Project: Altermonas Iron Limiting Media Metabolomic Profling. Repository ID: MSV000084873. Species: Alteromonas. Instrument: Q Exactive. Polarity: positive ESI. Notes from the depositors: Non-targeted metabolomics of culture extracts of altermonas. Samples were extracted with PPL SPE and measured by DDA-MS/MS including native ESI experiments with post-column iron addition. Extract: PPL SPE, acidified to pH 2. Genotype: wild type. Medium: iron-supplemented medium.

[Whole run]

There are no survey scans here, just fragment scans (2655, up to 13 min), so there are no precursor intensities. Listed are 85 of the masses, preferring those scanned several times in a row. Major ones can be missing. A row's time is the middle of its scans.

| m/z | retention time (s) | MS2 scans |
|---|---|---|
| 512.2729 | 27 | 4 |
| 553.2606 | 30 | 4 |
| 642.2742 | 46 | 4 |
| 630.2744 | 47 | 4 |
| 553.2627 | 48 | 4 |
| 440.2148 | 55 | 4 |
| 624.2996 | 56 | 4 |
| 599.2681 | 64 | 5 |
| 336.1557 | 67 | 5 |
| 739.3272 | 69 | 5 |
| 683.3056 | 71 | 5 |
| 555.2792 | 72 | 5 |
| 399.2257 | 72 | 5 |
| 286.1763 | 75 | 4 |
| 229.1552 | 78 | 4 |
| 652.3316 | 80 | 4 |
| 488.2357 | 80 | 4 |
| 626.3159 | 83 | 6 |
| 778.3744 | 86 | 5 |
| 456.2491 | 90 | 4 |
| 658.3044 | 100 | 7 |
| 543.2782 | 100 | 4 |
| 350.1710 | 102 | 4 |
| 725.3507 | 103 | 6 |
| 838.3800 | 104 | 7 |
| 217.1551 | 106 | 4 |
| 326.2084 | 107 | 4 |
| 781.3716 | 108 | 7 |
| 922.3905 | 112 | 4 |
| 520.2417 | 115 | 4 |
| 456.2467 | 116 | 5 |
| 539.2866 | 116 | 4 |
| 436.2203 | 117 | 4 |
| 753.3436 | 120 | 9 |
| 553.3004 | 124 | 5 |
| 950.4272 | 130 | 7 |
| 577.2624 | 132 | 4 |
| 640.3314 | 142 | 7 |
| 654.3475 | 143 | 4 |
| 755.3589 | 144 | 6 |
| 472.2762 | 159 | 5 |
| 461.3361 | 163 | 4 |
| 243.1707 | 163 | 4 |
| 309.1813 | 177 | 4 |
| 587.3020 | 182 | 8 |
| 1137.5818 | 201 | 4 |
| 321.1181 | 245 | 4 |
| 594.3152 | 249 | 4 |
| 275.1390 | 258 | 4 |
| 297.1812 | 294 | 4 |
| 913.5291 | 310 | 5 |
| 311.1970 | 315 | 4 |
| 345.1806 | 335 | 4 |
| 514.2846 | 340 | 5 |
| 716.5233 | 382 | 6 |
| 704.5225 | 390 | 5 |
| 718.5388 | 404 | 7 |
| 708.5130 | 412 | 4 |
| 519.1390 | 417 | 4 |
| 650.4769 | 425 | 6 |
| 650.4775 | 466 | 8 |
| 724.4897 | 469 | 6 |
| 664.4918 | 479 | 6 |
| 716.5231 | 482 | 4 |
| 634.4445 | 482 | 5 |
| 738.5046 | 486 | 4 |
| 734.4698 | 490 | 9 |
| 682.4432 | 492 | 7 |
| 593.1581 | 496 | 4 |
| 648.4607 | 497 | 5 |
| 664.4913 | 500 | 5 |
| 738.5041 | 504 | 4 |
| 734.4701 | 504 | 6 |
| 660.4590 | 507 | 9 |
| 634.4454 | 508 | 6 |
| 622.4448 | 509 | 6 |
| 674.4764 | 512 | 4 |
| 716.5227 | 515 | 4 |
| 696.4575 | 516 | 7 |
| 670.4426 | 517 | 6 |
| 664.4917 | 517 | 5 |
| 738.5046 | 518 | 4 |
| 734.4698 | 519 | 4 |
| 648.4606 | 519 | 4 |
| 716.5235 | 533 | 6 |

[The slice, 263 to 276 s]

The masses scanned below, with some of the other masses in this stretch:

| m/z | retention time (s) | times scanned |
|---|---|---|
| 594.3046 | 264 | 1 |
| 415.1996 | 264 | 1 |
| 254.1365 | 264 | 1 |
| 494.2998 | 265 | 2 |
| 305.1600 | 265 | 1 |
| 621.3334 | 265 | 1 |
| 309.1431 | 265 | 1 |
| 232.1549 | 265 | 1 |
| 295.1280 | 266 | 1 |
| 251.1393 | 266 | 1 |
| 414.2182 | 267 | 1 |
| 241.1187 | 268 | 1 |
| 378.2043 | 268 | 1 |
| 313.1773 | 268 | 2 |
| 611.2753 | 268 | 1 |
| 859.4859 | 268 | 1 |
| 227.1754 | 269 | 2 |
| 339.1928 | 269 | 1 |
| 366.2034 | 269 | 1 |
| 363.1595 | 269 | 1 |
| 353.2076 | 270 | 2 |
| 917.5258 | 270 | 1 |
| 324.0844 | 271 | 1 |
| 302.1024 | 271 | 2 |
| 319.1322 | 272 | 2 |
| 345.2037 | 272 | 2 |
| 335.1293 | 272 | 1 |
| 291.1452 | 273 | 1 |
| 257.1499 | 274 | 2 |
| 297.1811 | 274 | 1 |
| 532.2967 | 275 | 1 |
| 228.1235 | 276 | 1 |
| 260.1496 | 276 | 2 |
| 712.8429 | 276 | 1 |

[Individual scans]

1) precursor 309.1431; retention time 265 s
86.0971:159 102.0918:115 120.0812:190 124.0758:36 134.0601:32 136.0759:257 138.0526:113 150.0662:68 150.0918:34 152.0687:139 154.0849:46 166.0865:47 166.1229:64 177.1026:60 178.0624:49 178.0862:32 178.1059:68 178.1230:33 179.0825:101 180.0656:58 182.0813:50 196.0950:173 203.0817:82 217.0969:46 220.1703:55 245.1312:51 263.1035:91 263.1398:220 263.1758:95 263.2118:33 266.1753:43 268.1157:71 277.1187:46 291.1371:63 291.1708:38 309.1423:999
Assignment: Best ion formula, uncertain: C13H22N2NaO5+. This ion alone may not settle the call.
Assigned peaks:
  309.1423: precursor
  268.1157: C11H19NNaO5+ loss of C2H3N
  217.0969: C12H13N2O2+
  203.0817: C11H11N2O2+
  196.0950: C8H15NNaO3+
  182.0813: C9H12NO3+
  180.0656: C9H10NO3+
  179.0825: C9H11N2O2+
  178.1230: C11H16NO+
  178.0862: C10H12NO2+
  177.1026: C10H13N2O+
  166.1229: C10H16NO+
  166.0865: C9H12NO2+
  154.0849: C6H13NNaO2+
  152.0687: C6H11NNaO2+
  150.0918: C9H12NO+
  138.0526: C5H9NNaO2+
  136.0759: C8H10NO+
  134.0601: C8H8NO+
  124.0758: C7H10NO+
  120.0812: C8H10N+
  102.0918: C5H12NO+
  86.0971: C5H12N+

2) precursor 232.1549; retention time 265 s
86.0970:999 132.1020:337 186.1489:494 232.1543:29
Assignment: The ion is C11H22NO4+.
Assigned peaks:
  232.1543: precursor
  186.1489: C10H20NO2+ loss of CH2O2
  132.1020: C6H14NO2+
  86.0970: C5H12N+

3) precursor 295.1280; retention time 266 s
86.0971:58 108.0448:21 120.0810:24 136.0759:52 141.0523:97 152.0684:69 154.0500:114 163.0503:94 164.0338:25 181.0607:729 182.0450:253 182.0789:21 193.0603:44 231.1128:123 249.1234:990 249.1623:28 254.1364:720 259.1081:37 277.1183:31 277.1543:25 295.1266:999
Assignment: Mass differences fit CH2O2 to 249.1234, CH2O2 + H2O to 231.1128. Fragments with one fitting formula: 136.0759 C8H10NO+, 86.0971 C5H12N+. Formula: undetermined. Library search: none.

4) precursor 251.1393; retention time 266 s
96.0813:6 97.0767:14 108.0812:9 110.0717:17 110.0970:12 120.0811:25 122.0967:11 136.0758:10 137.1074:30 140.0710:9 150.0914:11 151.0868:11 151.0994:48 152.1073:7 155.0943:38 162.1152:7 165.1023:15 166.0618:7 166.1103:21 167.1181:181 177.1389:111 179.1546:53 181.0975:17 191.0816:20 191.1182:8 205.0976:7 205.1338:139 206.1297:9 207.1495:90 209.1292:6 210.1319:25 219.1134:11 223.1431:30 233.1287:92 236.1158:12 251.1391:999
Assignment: Ion C13H19N2O3+, likely [M+H]+ of C13H18N2O3; structure open.
Assigned peaks:
  251.1391: precursor
  233.1287: C13H17N2O2+ loss of H2O
  219.1134: C12H15N2O2+ loss of CH4O
  207.1495: C12H19N2O+ loss of CO2
  205.1338: C12H17N2O+ loss of CH2O2
  205.0976: C11H13N2O2+ loss of C2H6O
  191.1182: C11H15N2O+ loss of C2H4O2
  191.0816: C10H11N2O2+ loss of C3H8O
  181.0975: C9H13N2O2+ loss of C4H6O
  179.1546: C11H19N2+ loss of C2O3
  177.1389: C11H17N2+ loss of C2H2O3
  167.1181: C9H15N2O+ loss of C4H4O2
  166.1103: C9H14N2O+•
  165.1023: C9H13N2O+ loss of C4H6O2
  151.0994: C9H13NO+•
  151.0868: C8H11N2O+
  150.0914: C9H12NO+
  140.0710: C7H10NO2+
  137.1074: C8H13N2+
  136.0758: C8H10NO+
  122.0967: C8H12N+
  120.0811: C8H10N+
  110.0970: C7H12N+
  108.0812: C7H10N+
  97.0767: C5H9N2+

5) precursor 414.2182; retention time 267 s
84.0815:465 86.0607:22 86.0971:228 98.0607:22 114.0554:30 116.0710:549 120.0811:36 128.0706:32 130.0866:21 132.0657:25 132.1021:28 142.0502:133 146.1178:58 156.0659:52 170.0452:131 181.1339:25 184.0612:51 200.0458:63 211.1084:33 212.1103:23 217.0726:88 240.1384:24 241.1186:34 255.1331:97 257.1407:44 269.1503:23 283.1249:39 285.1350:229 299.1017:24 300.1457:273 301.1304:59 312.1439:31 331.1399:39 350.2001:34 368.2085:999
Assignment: Fragments with one fitting formula: 156.0659 C7H10NO3+, 146.1178 C7H16NO2+, 142.0502 C6H8NO3+, 116.0710 C5H10NO2+, 86.0971 C5H12N+, 84.0815 C5H10N+. Formula: undetermined. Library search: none.

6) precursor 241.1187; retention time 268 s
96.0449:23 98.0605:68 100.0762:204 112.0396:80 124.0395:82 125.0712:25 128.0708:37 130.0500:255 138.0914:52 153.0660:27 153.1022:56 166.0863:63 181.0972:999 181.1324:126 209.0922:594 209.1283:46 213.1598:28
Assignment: The ion is C11H17N2O4+.
Assigned peaks:
  209.0922: C10H13N2O3+ loss of CH4O
  181.0972: C9H13N2O2+ loss of C2H4O2
  166.0863: C9H12NO2+ loss of C2H5NO2
  153.1022: C8H13N2O+ loss of C3H4O3
  138.0914: C8H12NO+
  130.0500: C5H8NO3+
  124.0395: C6H6NO2+
  112.0396: C5H6NO2+
  100.0762: C5H10NO+
  98.0605: C5H8NO+

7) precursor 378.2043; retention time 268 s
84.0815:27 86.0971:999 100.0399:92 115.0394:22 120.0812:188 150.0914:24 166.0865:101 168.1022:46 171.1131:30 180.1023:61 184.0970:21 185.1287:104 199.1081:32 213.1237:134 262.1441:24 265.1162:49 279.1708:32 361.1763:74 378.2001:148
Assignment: Ion C19H28N3O5+, likely [M+H]+ of C19H27N3O5; structure open.
Assigned peaks:
  378.2001: precursor
  361.1763: C19H25N2O5+ loss of NH3
  213.1237: C10H17N2O3+
  185.1287: C9H17N2O2+
  180.1023: C10H14NO2+
  168.1022: C9H14NO2+
  166.0865: C9H12NO2+
  120.0812: C8H10N+
  100.0399: C4H6NO2+
  86.0971: C5H12N+

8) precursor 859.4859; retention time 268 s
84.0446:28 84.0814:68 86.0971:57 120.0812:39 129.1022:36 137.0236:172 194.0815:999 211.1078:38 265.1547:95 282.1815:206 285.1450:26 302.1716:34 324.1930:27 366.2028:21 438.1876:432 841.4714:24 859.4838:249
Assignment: Fragments with one fitting formula: 86.0971 C5H12N+, 84.0814 C5H10N+. Formula: undetermined. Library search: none.

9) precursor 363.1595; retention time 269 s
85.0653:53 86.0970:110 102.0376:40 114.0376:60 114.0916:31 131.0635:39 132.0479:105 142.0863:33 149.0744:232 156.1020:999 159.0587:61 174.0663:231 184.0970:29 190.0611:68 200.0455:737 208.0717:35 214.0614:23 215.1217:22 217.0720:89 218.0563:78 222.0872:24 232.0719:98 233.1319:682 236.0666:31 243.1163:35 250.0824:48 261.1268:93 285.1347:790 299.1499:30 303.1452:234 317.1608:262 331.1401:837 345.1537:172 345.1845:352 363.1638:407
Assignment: Fragments with one fitting formula: 86.0970 C5H12N+, 85.0653 C5H9O+. Formula: undetermined. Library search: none.

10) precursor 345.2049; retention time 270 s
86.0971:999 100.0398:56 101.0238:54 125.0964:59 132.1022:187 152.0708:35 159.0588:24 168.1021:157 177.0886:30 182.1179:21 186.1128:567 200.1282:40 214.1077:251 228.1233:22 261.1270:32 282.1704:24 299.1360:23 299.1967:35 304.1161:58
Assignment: Fragments with one fitting formula: 132.1022 C6H14NO2+, 125.0964 C8H13O+, 101.0238 C4H5O3+, 100.0398 C4H6NO2+, 86.0971 C5H12N+. Formula: undetermined. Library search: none.

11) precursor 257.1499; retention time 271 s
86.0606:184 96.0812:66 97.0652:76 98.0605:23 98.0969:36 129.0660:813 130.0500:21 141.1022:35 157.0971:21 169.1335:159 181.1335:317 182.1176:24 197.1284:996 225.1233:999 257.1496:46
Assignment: The ion is C12H21N2O4+.
Assigned peaks:
  257.1496: precursor
  225.1233: C11H17N2O3+ loss of CH4O
  197.1284: C10H17N2O2+ loss of C2H4O2
  181.1335: C10H17N2O+ loss of C2H4O3
  169.1335: C9H17N2O+ loss of C3H4O3
  129.0660: C5H9N2O2+
  97.0652: C6H9O+
  96.0812: C6H10N+
  86.0606: C4H8NO+

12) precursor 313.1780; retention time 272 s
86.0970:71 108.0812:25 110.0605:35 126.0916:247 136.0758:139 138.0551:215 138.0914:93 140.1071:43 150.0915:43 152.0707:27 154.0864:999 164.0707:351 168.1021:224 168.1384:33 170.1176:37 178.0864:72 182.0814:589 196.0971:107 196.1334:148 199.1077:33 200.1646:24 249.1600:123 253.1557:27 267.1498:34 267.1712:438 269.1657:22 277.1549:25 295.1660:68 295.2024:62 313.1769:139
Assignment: Ion C15H25N2O5+, likely [M+H]+ of C15H24N2O5; structure open.
Assigned peaks:
  313.1769: precursor
  295.1660: C15H23N2O4+ loss of H2O
  267.1712: C14H23N2O3+ loss of CH2O2
  249.1600: C14H21N2O2+ loss of CH2O2 + H2O
  196.1334: C11H18NO2+
  196.0971: C10H14NO3+
  182.0814: C9H12NO3+
  178.0864: C10H12NO2+
  168.1021: C9H14NO2+
  164.0707: C9H10NO2+
  154.0864: C8H12NO2+
  150.0915: C9H12NO+
  140.1071: C8H14NO+
  138.0914: C8H12NO+
  138.0551: C7H8NO2+
  136.0758: C8H10NO+
  126.0916: C7H12NO+
  86.0970: C5H12N+

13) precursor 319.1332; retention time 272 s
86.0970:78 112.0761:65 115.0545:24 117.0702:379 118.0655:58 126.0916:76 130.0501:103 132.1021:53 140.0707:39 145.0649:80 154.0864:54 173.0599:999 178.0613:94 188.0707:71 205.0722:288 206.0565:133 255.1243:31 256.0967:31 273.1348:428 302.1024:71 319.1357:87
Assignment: Fragments with one fitting formula: 154.0864 C8H12NO2+, 132.1021 C6H14NO2+, 130.0501 C5H8NO3+, 126.0916 C7H12NO+, 118.0655 C8H8N+, 117.0702 C9H9+, 112.0761 C6H10NO+, 86.0970 C5H12N+. Formula: undetermined. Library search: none.

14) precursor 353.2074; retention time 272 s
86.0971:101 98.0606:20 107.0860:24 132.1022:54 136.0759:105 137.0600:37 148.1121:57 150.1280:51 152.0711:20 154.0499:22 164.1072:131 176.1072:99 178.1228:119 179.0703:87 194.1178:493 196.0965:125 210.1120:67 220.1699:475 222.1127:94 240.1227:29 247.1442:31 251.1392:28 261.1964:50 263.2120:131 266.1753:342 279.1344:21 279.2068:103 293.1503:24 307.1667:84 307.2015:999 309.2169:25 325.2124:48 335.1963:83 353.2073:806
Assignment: Ion C18H29N2O5+, likely [M+H]+ of C18H28N2O5; structure open.
Assigned peaks:
  353.2073: precursor
  335.1963: C18H27N2O4+ loss of H2O
  325.2124: C17H29N2O4+ loss of CO
  307.2015: C17H27N2O3+ loss of CH2O2
  307.1667: C16H23N2O4+ loss of C2H6O
  279.2068: C16H27N2O2+ loss of C2H2O3
  266.1753: C15H24NO3+ loss of C3H5NO2
  263.2120: C16H27N2O+ loss of C2H2O4
  261.1964: C16H25N2O+ loss of C2H4O4
  222.1127: C12H16NO3+
  220.1699: C14H22NO+
  210.1120: C11H16NO3+
  196.0965: C10H14NO3+
  194.1178: C11H16NO2+
  179.0703: C10H11O3+
  178.1228: C11H16NO+
  176.1072: C11H14NO+
  164.1072: C10H14NO+
  150.1280: C10H16N+
  148.1121: C10H14N+
  136.0759: C8H10NO+
  132.1022: C6H14NO2+
  86.0971: C5H12N+

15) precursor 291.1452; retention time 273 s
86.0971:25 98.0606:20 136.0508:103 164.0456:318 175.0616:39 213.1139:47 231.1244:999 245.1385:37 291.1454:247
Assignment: Best ion formula, uncertain: C14H19N4O3+.
Assigned peaks:
  291.1454: precursor
  231.1244: C12H15N4O+ loss of C2H4O2
  213.1139: C12H13N4+ loss of C2H6O3
  164.0456: C7H6N3O2+
  136.0508: C6H6N3O+

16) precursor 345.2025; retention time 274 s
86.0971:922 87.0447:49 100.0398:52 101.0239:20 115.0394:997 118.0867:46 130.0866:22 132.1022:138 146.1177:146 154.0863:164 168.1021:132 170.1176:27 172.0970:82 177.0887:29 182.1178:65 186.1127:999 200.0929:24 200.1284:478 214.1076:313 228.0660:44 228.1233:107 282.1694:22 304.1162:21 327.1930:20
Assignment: Ion C16H29N2O6+, likely [M+H]+ of C16H28N2O6; structure open.
Assigned peaks:
  228.1233: C11H18NO4+
  214.1076: C10H16NO4+
  200.1284: C10H18NO3+
  186.1127: C9H16NO3+
  182.1178: C10H16NO2+
  172.0970: C8H14NO3+
  168.1021: C9H14NO2+
  154.0863: C8H12NO2+
  146.1177: C7H16NO2+
  132.1022: C6H14NO2+
  118.0867: C5H12NO2+
  115.0394: C5H7O3+
  100.0398: C4H6NO2+
  87.0447: C4H7O2+
  86.0971: C5H12N+

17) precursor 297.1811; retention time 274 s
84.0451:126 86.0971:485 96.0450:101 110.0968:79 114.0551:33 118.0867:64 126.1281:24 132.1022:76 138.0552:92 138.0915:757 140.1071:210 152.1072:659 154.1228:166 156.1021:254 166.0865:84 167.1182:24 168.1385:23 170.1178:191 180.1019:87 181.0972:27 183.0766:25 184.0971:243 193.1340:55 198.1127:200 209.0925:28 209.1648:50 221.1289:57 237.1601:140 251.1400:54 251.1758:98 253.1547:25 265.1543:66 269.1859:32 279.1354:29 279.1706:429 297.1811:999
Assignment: The ion is C15H25N2O4+.
Assigned peaks:
  297.1811: precursor
  279.1706: C15H23N2O3+ loss of H2O
  269.1859: C14H25N2O3+ loss of CO
  265.1543: C14H21N2O3+ loss of CH4O
  251.1758: C14H23N2O2+ loss of CH2O2
  251.1400: C13H19N2O3+ loss of C2H6O
  237.1601: C13H21N2O2+ loss of C2H4O2
  221.1289: C12H17N2O2+ loss of C3H8O2
  209.1648: C12H21N2O+ loss of C3H4O3
  198.1127: C10H16NO3+ loss of C5H9NO
  193.1340: C11H17N2O+
  184.0971: C9H14NO3+
  180.1019: C10H14NO2+
  170.1178: C9H16NO2+
  166.0865: C9H12NO2+
  156.1021: C8H14NO2+
  154.1228: C9H16NO+
  152.1072: C9H14NO+
  140.1071: C8H14NO+
  138.0915: C8H12NO+
  138.0552: C7H8NO2+
  132.1022: C6H14NO2+
  118.0867: C5H12NO2+
  114.0551: C5H8NO2+
  110.0968: C7H12N+
  96.0450: C5H6NO+
  86.0971: C5H12N+
  84.0451: C4H6NO+

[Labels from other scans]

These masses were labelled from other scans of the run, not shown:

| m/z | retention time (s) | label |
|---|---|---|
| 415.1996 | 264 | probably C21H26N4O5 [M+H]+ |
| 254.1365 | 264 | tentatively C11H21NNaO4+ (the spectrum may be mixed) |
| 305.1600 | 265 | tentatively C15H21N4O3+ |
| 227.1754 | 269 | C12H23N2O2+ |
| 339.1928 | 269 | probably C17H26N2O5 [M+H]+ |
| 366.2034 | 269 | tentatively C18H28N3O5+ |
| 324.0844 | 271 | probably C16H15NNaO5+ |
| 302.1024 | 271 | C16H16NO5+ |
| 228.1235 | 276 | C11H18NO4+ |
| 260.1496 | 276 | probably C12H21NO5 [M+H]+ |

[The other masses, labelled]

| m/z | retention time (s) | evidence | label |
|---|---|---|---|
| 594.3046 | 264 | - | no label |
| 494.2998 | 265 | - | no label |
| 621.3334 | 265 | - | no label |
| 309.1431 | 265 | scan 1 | tentatively C13H22N2NaO5+ |
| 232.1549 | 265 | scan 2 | C11H22NO4+ |
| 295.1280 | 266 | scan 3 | no label |
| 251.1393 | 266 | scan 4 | probably C13H18N2O3 [M+H]+ |
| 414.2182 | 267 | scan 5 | no label |
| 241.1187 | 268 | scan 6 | C11H17N2O4+ |
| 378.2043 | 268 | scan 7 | probably C19H27N3O5 [M+H]+ |
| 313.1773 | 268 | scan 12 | probably C15H24N2O5 [M+H]+ |
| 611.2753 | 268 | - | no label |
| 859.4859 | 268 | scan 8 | no label |
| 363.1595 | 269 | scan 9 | no label |
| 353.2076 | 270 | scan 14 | probably C18H28N2O5 [M+H]+ |
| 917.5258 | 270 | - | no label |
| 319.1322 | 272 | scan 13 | no label |
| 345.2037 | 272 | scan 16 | probably C16H28N2O6 [M+H]+ |
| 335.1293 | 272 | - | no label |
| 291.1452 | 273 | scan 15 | tentatively C14H19N4O3+ |
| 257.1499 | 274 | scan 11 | C12H21N2O4+ |
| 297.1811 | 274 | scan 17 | C15H25N2O4+ |
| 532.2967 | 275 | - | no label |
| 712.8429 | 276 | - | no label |